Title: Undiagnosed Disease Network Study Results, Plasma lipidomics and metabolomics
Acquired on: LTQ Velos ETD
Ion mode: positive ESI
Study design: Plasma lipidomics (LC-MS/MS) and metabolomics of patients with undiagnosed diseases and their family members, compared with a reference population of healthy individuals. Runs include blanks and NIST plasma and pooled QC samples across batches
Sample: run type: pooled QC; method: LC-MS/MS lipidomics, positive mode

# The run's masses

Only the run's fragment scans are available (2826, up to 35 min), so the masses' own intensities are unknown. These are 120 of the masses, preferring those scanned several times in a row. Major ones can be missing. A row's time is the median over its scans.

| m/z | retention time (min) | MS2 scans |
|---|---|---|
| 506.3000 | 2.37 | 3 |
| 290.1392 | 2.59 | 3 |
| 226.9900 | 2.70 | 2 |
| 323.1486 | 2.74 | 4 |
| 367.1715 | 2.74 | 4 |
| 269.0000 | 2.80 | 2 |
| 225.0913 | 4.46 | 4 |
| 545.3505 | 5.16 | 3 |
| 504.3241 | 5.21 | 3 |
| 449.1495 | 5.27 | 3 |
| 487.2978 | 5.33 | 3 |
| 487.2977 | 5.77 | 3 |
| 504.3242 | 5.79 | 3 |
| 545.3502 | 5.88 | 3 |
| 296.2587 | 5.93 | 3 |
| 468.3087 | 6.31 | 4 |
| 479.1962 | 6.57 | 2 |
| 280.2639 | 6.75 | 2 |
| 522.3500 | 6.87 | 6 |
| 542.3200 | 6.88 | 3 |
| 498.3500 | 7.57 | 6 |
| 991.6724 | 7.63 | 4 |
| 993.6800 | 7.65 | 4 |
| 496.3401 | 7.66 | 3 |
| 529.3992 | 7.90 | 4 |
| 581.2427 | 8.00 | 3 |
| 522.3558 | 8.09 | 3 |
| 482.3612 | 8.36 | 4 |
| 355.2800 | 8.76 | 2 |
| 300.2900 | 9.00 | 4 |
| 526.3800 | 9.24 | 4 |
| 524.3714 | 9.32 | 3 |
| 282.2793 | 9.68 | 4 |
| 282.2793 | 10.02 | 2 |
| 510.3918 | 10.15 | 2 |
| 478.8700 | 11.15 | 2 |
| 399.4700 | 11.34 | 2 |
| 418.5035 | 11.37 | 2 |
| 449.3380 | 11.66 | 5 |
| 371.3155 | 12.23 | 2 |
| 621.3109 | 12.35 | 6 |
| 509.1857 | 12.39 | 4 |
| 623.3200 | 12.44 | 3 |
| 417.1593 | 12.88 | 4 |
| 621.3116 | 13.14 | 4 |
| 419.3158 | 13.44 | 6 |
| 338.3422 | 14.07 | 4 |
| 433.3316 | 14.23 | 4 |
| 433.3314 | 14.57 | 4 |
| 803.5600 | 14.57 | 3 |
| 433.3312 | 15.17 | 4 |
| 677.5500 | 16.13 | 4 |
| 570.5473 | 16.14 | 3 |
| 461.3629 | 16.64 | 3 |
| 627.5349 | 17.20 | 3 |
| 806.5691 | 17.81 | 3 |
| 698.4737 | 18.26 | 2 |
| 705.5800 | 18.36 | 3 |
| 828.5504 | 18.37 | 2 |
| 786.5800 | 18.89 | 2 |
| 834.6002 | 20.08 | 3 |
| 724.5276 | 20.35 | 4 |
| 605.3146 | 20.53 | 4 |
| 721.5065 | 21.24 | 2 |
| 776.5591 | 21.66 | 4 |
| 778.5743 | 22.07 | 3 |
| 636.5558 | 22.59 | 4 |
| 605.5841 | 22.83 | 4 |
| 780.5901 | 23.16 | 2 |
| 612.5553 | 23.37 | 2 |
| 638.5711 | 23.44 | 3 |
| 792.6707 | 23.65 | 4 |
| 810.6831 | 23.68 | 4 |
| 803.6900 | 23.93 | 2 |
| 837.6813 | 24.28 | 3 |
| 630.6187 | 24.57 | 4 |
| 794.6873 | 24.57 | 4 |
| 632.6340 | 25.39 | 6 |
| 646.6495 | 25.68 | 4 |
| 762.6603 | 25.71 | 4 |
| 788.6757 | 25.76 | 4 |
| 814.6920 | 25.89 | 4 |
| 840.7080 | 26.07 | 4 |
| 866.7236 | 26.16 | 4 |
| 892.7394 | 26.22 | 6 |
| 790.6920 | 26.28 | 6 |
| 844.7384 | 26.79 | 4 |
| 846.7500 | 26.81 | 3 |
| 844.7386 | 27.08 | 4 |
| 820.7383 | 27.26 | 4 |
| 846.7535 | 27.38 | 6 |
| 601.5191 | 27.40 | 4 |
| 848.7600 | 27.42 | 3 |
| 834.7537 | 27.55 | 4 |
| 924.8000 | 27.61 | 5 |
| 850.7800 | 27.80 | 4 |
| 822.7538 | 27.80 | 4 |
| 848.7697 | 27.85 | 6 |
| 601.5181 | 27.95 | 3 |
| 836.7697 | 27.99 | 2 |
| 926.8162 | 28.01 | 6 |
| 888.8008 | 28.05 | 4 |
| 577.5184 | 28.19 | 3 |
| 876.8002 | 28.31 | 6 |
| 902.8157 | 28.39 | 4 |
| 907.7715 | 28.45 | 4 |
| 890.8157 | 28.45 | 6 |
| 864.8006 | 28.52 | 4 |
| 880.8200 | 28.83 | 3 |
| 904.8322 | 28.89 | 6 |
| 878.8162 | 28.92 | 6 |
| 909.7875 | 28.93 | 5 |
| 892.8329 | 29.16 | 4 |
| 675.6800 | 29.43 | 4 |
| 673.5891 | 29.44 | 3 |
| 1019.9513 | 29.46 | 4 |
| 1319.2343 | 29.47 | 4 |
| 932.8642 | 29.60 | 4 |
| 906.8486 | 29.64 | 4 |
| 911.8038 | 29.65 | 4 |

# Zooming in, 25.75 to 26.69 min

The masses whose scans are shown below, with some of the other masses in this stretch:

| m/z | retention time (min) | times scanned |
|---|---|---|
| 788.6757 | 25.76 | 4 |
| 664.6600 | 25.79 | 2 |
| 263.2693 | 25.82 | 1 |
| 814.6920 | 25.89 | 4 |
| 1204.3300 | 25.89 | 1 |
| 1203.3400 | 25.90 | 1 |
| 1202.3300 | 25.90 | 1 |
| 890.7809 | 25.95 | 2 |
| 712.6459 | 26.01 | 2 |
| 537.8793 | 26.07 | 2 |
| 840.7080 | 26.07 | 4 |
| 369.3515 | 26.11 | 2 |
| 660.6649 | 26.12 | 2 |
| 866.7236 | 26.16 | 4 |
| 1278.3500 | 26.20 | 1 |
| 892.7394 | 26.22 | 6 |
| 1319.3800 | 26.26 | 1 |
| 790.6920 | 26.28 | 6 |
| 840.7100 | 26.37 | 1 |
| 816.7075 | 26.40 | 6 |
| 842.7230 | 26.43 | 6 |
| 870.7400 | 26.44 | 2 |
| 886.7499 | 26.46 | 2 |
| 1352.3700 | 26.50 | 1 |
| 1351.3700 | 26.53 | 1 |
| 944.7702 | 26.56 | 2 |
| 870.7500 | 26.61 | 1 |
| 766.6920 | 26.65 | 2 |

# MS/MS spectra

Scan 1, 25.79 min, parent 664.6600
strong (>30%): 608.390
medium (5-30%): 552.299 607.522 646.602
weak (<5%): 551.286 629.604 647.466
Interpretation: Ion formula probably C43H86NO3+. A better scan would help confirm this. Some main peaks are unassigned, so the spectrum may be mixed.

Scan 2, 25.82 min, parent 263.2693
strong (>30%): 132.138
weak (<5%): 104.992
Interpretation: Ion formula probably C14H35N2O2+. (p = 0.74).
Peaks:
- 132.138 = C7H18NO+

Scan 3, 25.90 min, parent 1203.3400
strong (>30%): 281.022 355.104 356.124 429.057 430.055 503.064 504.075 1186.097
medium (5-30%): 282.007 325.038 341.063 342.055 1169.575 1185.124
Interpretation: Reads as siloxane background ion. A better scan would help confirm this. (p = 0.93)

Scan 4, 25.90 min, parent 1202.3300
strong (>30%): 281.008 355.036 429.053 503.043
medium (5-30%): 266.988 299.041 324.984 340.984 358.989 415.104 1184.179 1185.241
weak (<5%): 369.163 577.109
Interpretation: Reads as siloxane background ion. A better scan would help confirm this. (p = 0.93)

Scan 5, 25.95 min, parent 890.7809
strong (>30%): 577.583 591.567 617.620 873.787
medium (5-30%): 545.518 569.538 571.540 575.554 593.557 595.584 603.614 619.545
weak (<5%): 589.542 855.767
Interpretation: Ion formula probably C55H104NO7+. A better scan would help confirm this.

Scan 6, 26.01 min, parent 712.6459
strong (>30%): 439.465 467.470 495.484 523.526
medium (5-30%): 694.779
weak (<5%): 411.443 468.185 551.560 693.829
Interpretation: Composition C43H86NO6+; not identified further. A better scan would help confirm this.

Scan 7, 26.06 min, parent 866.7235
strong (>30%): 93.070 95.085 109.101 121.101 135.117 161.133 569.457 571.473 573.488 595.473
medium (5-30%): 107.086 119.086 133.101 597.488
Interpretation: Level 3: TG 52:7 | C55H92O6 | [M+NH4]+. Sum composition; the individual chains are not resolved.
Peaks:
- 597.488 = C39H65O4+
- 595.473 = C39H63O4+
- 573.488 = C37H65O4+
- 571.473 = C37H63O4+
- 569.457 = C37H61O4+
- 161.133 = C12H17+
- 135.117 = C10H15+
- 133.101 = C10H13+
- 121.101 = C9H13+
- 119.086 = C9H11+
- 109.101 = C8H13+
- 107.086 = C8H11+
- 95.085 = C7H11+
- 93.070 = C7H9+

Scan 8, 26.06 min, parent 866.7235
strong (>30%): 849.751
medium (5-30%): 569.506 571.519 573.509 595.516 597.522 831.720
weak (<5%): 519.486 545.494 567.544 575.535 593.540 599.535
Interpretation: Ion formula probably C55H96NO6+. Some main peaks are unassigned, so the spectrum may be mixed.

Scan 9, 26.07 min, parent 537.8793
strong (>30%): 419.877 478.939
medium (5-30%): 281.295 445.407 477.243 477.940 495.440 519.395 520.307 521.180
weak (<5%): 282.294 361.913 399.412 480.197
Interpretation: Reads as inorganic or metal-containing ion. A better scan would help confirm this. (p = 0.78)

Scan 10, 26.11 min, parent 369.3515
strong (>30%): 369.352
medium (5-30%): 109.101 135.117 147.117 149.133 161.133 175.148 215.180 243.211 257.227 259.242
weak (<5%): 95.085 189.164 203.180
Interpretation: Composition C27H45+; not identified further. (p = 1.00). Class: Steroids and steroid derivatives.
Peaks:
- 369.352 = C27H45+ (precursor)
- 259.242 = C19H31+
- 257.227 = C19H29+
- 243.211 = C18H27+
- 215.180 = C16H23+
- 203.180 = C15H23+
- 189.164 = C14H21+
- 175.148 = C13H19+
- 161.133 = C12H17+
- 149.133 = C11H17+
- 147.117 = C11H15+
- 135.117 = C10H15+
- 109.101 = C8H13+
- 95.085 = C7H11+

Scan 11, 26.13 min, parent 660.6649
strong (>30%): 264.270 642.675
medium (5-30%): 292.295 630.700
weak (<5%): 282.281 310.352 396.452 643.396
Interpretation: Lipid: Cer 18:1;O2/26:0 (C44H87NO3, [M+H-H2O]+). Double-bond positions are not determined.
Peaks:
- 264.270 = C18H34N+

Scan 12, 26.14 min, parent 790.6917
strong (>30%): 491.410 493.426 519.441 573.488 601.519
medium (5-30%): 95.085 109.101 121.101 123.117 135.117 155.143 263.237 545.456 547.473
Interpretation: Level 3: TG 46:3 | C49H88O6 | [M+NH4]+. Sum composition; the individual chains are not resolved.
Peaks:
- 601.519 = C39H69O4+
- 573.488 = C37H65O4+
- 547.473 = C35H63O4+
- 545.456 = C35H61O4+
- 519.441 = C33H59O4+
- 493.426 = C31H57O4+
- 491.410 = C31H55O4+
- 263.237 = C18H31O+
- 155.143 = C10H19O+
- 135.117 = C10H15+
- 123.117 = C9H15+
- 121.101 = C9H13+
- 109.101 = C8H13+
- 95.085 = C7H11+

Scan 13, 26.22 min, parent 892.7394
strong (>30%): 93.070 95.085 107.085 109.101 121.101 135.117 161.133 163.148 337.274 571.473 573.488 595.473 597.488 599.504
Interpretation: triacylglycerol; TG 54:8; C57H94O6; [M+NH4]+.
Peaks:
- 599.504 = C39H67O4+
- 597.488 = C39H65O4+
- 595.473 = C39H63O4+
- 573.488 = C37H65O4+
- 571.473 = C37H63O4+
- 337.274 = C21H37O3+
- 163.148 = C12H19+
- 161.133 = C12H17+
- 135.117 = C10H15+
- 121.101 = C9H13+
- 109.101 = C8H13+
- 107.085 = C8H11+
- 95.085 = C7H11+
- 93.070 = C7H9+

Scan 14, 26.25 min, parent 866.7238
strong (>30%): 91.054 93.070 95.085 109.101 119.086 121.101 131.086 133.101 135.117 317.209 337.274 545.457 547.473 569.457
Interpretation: [M+NH4]+ of TG 52:7, C55H92O6 (rule-based lipid annotation). Sum composition; the individual chains are not resolved.
Peaks:
- 569.457 = C37H61O4+
- 547.473 = C35H63O4+
- 545.457 = C35H61O4+
- 337.274 = C21H37O3+
- 135.117 = C10H15+
- 133.101 = C10H13+
- 131.086 = C10H11+
- 121.101 = C9H13+
- 119.086 = C9H11+
- 109.101 = C8H13+
- 95.085 = C7H11+
- 93.070 = C7H9+
- 91.054 = C7H7+

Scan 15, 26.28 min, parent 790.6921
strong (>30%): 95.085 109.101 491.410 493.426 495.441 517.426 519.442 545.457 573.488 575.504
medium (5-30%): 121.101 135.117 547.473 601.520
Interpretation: triacylglycerol; TG 46:3; C49H88O6; [M+NH4]+. Only the total of carbons and double bonds is known.
Peaks:
- 601.520 = C39H69O4+
- 575.504 = C37H67O4+
- 573.488 = C37H65O4+
- 547.473 = C35H63O4+
- 545.457 = C35H61O4+
- 519.442 = C33H59O4+
- 517.426 = C33H57O4+
- 495.441 = C31H59O4+
- 493.426 = C31H57O4+
- 491.410 = C31H55O4+
- 135.117 = C10H15+
- 121.101 = C9H13+
- 109.101 = C8H13+
- 95.085 = C7H11+

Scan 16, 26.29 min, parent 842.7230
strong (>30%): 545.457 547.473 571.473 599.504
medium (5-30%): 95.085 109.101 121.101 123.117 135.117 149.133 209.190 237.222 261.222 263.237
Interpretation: [M+NH4]+ of TG 50:5, C53H92O6 (rule-based lipid annotation). Sum composition; the individual chains are not resolved.
Peaks:
- 599.504 = C39H67O4+
- 571.473 = C37H63O4+
- 547.473 = C35H63O4+
- 545.457 = C35H61O4+
- 263.237 = C18H31O+
- 261.222 = C18H29O+
- 237.222 = C16H29O+
- 209.190 = C14H25O+
- 149.133 = C11H17+
- 135.117 = C10H15+
- 123.117 = C9H15+
- 121.101 = C9H13+
- 109.101 = C8H13+
- 95.085 = C7H11+

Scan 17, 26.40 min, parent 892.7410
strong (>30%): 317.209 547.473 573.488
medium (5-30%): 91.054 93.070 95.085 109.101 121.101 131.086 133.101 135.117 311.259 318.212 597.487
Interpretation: Lipid: TG 54:8 (C57H94O6, [M+NH4]+).
Peaks:
- 597.487 = C39H65O4+
- 573.488 = C37H65O4+
- 547.473 = C35H63O4+
- 311.259 = C19H35O3+
- 135.117 = C10H15+
- 133.101 = C10H13+
- 131.086 = C10H11+
- 121.101 = C9H13+
- 109.101 = C8H13+
- 95.085 = C7H11+
- 93.070 = C7H9+
- 91.054 = C7H7+

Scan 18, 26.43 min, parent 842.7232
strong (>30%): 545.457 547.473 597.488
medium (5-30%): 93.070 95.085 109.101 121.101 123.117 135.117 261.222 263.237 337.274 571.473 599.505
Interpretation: [M+NH4]+ of TG 50:5, C53H92O6 (rule-based lipid annotation). Sum composition; the individual chains are not resolved.
Peaks:
- 599.505 = C39H67O4+
- 597.488 = C39H65O4+
- 571.473 = C37H63O4+
- 547.473 = C35H63O4+
- 545.457 = C35H61O4+
- 337.274 = C21H37O3+
- 263.237 = C18H31O+
- 261.222 = C18H29O+
- 135.117 = C10H15+
- 123.117 = C9H15+
- 121.101 = C9H13+
- 109.101 = C8H13+
- 95.085 = C7H11+
- 93.070 = C7H9+

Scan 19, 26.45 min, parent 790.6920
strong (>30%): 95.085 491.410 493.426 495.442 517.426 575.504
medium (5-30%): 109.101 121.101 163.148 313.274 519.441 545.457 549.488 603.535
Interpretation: Lipid: TG 46:3 (C49H88O6, [M+NH4]+).
Peaks:
- 603.535 = C39H71O4+
- 575.504 = C37H67O4+
- 549.488 = C35H65O4+
- 545.457 = C35H61O4+
- 519.441 = C33H59O4+
- 517.426 = C33H57O4+
- 495.442 = C31H59O4+
- 493.426 = C31H57O4+
- 491.410 = C31H55O4+
- 313.274 = C19H37O3+
- 163.148 = C12H19+
- 121.101 = C9H13+
- 109.101 = C8H13+
- 95.085 = C7H11+

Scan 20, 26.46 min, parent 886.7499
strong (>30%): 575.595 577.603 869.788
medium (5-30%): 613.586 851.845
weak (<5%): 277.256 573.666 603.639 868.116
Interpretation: Ion formula probably C55H100NO7+. A better scan would help confirm this.

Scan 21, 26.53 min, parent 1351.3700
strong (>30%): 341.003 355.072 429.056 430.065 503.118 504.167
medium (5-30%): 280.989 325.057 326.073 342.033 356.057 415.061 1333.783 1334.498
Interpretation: Reads as siloxane background ion. A better scan would help confirm this. (p = 0.93)

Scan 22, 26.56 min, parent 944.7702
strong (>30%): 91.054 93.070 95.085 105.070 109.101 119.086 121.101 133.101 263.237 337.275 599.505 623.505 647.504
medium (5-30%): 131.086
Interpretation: [M+NH4]+ of TG 58:10, C61H98O6 (rule-based lipid annotation). Only the total of carbons and double bonds is known.
Peaks:
- 647.504 = C43H67O4+
- 623.505 = C41H67O4+
- 599.505 = C39H67O4+
- 337.275 = C21H37O3+
- 263.237 = C18H31O+
- 133.101 = C10H13+
- 131.086 = C10H11+
- 121.101 = C9H13+
- 119.086 = C9H11+
- 109.101 = C8H13+
- 105.070 = C8H9+
- 95.085 = C7H11+
- 93.070 = C7H9+
- 91.054 = C7H7+

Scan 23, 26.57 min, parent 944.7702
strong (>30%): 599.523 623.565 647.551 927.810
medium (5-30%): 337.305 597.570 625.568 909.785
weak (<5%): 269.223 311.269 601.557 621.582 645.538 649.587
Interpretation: Ion formula probably C61H102NO6+. A better scan would help confirm this. (p = 0.84).
Peaks:
- 647.551 = C40H73NO5+•
- 623.565 = C42H73NO2+•
- 601.557 = C40H73O3+
- 599.523 = C36H71O6+

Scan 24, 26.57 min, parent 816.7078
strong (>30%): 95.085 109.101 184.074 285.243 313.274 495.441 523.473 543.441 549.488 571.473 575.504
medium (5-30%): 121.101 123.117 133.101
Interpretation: triacylglycerol; TG 48:4; C51H90O6; [M+NH4]+. Only the total of carbons and double bonds is known.
Peaks:
- 575.504 = C37H67O4+
- 571.473 = C37H63O4+
- 549.488 = C35H65O4+
- 543.441 = C35H59O4+
- 523.473 = C33H63O4+
- 495.441 = C31H59O4+
- 313.274 = C19H37O3+
- 285.243 = C17H33O3+
- 133.101 = C10H13+
- 123.117 = C9H15+
- 121.101 = C9H13+
- 109.101 = C8H13+
- 95.085 = C7H11+

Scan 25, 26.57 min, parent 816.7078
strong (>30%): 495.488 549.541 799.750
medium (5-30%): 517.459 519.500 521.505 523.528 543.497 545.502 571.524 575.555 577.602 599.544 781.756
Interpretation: Ion formula probably C51H94NO6+.

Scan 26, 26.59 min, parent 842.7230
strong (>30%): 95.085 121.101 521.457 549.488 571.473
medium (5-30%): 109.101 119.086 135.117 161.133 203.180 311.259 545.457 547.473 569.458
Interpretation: Lipid: TG 50:5 (C53H92O6, [M+NH4]+).
Peaks:
- 571.473 = C37H63O4+
- 569.458 = C37H61O4+
- 549.488 = C35H65O4+
- 547.473 = C35H63O4+
- 545.457 = C35H61O4+
- 521.457 = C33H61O4+
- 311.259 = C19H35O3+
- 203.180 = C15H23+
- 161.133 = C12H17+
- 135.117 = C10H15+
- 121.101 = C9H13+
- 119.086 = C9H11+
- 109.101 = C8H13+
- 95.085 = C7H11+

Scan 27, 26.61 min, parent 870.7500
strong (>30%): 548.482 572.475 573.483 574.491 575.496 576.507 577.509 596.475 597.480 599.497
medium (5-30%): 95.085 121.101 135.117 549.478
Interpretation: Ion formula probably C55H100NO6+. A better scan would help confirm this.

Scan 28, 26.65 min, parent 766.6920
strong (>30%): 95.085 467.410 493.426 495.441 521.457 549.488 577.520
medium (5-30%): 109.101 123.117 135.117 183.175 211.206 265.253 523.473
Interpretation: Level 3: TG 44:1 | C47H88O6 | [M+NH4]+. Only the total of carbons and double bonds is known.
Peaks:
- 577.520 = C37H69O4+
- 549.488 = C35H65O4+
- 523.473 = C33H63O4+
- 521.457 = C33H61O4+
- 495.441 = C31H59O4+
- 493.426 = C31H57O4+
- 467.410 = C29H55O4+
- 265.253 = C18H33O+
- 211.206 = C14H27O+
- 183.175 = C12H23O+
- 135.117 = C10H15+
- 123.117 = C9H15+
- 109.101 = C8H13+
- 95.085 = C7H11+

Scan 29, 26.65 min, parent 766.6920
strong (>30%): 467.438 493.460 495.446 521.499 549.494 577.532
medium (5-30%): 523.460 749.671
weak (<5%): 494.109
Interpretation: Composition C47H92NO6+; not identified further. A better scan would help confirm this.

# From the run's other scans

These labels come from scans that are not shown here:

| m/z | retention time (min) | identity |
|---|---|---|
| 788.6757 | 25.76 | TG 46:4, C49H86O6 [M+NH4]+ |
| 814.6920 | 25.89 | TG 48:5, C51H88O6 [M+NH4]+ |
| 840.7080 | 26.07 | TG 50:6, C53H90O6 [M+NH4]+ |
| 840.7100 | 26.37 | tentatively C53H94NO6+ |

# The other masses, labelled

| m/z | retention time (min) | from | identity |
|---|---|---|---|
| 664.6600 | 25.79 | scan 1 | tentatively C43H86NO3+ (the spectrum may be mixed) |
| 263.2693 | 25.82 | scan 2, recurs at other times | tentatively C14H35N2O2+ (perhaps background, or a peak's tail) |
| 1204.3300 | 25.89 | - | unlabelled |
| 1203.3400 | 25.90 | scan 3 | probably a siloxane background ion |
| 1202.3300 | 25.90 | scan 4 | probably a siloxane background ion |
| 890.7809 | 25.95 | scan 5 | tentatively C55H104NO7+ |
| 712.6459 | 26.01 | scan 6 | probably C43H86NO6+ |
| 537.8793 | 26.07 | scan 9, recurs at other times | probably an inorganic or metal-containing ion (perhaps background, or a peak's tail) |
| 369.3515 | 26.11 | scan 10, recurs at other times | C27H45+ (perhaps background, or a peak's tail) |
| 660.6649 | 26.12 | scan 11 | Cer 18:1;O2/26:0, C44H87NO3 [M+H-H2O]+ |
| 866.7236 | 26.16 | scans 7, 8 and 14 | TG 52:7, C55H92O6 [M+NH4]+ |
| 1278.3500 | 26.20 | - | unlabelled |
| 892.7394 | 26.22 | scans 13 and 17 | TG 54:8, C57H94O6 [M+NH4]+ |
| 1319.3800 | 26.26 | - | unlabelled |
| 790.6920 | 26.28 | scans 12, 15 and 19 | TG 46:3, C49H88O6 [M+NH4]+ |
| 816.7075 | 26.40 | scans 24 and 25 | TG 48:4, C51H90O6 [M+NH4]+ |
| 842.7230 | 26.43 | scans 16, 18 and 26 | TG 50:5, C53H92O6 [M+NH4]+ |
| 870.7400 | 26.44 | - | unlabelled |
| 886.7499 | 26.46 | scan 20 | tentatively C55H100NO7+ |
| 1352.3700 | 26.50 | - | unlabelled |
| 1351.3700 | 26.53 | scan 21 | probably a siloxane background ion |
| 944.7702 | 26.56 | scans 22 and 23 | TG 58:10, C61H98O6 [M+NH4]+ |
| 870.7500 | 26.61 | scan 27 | tentatively C55H100NO6+ |
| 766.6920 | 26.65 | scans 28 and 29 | TG 44:1, C47H88O6 [M+NH4]+ |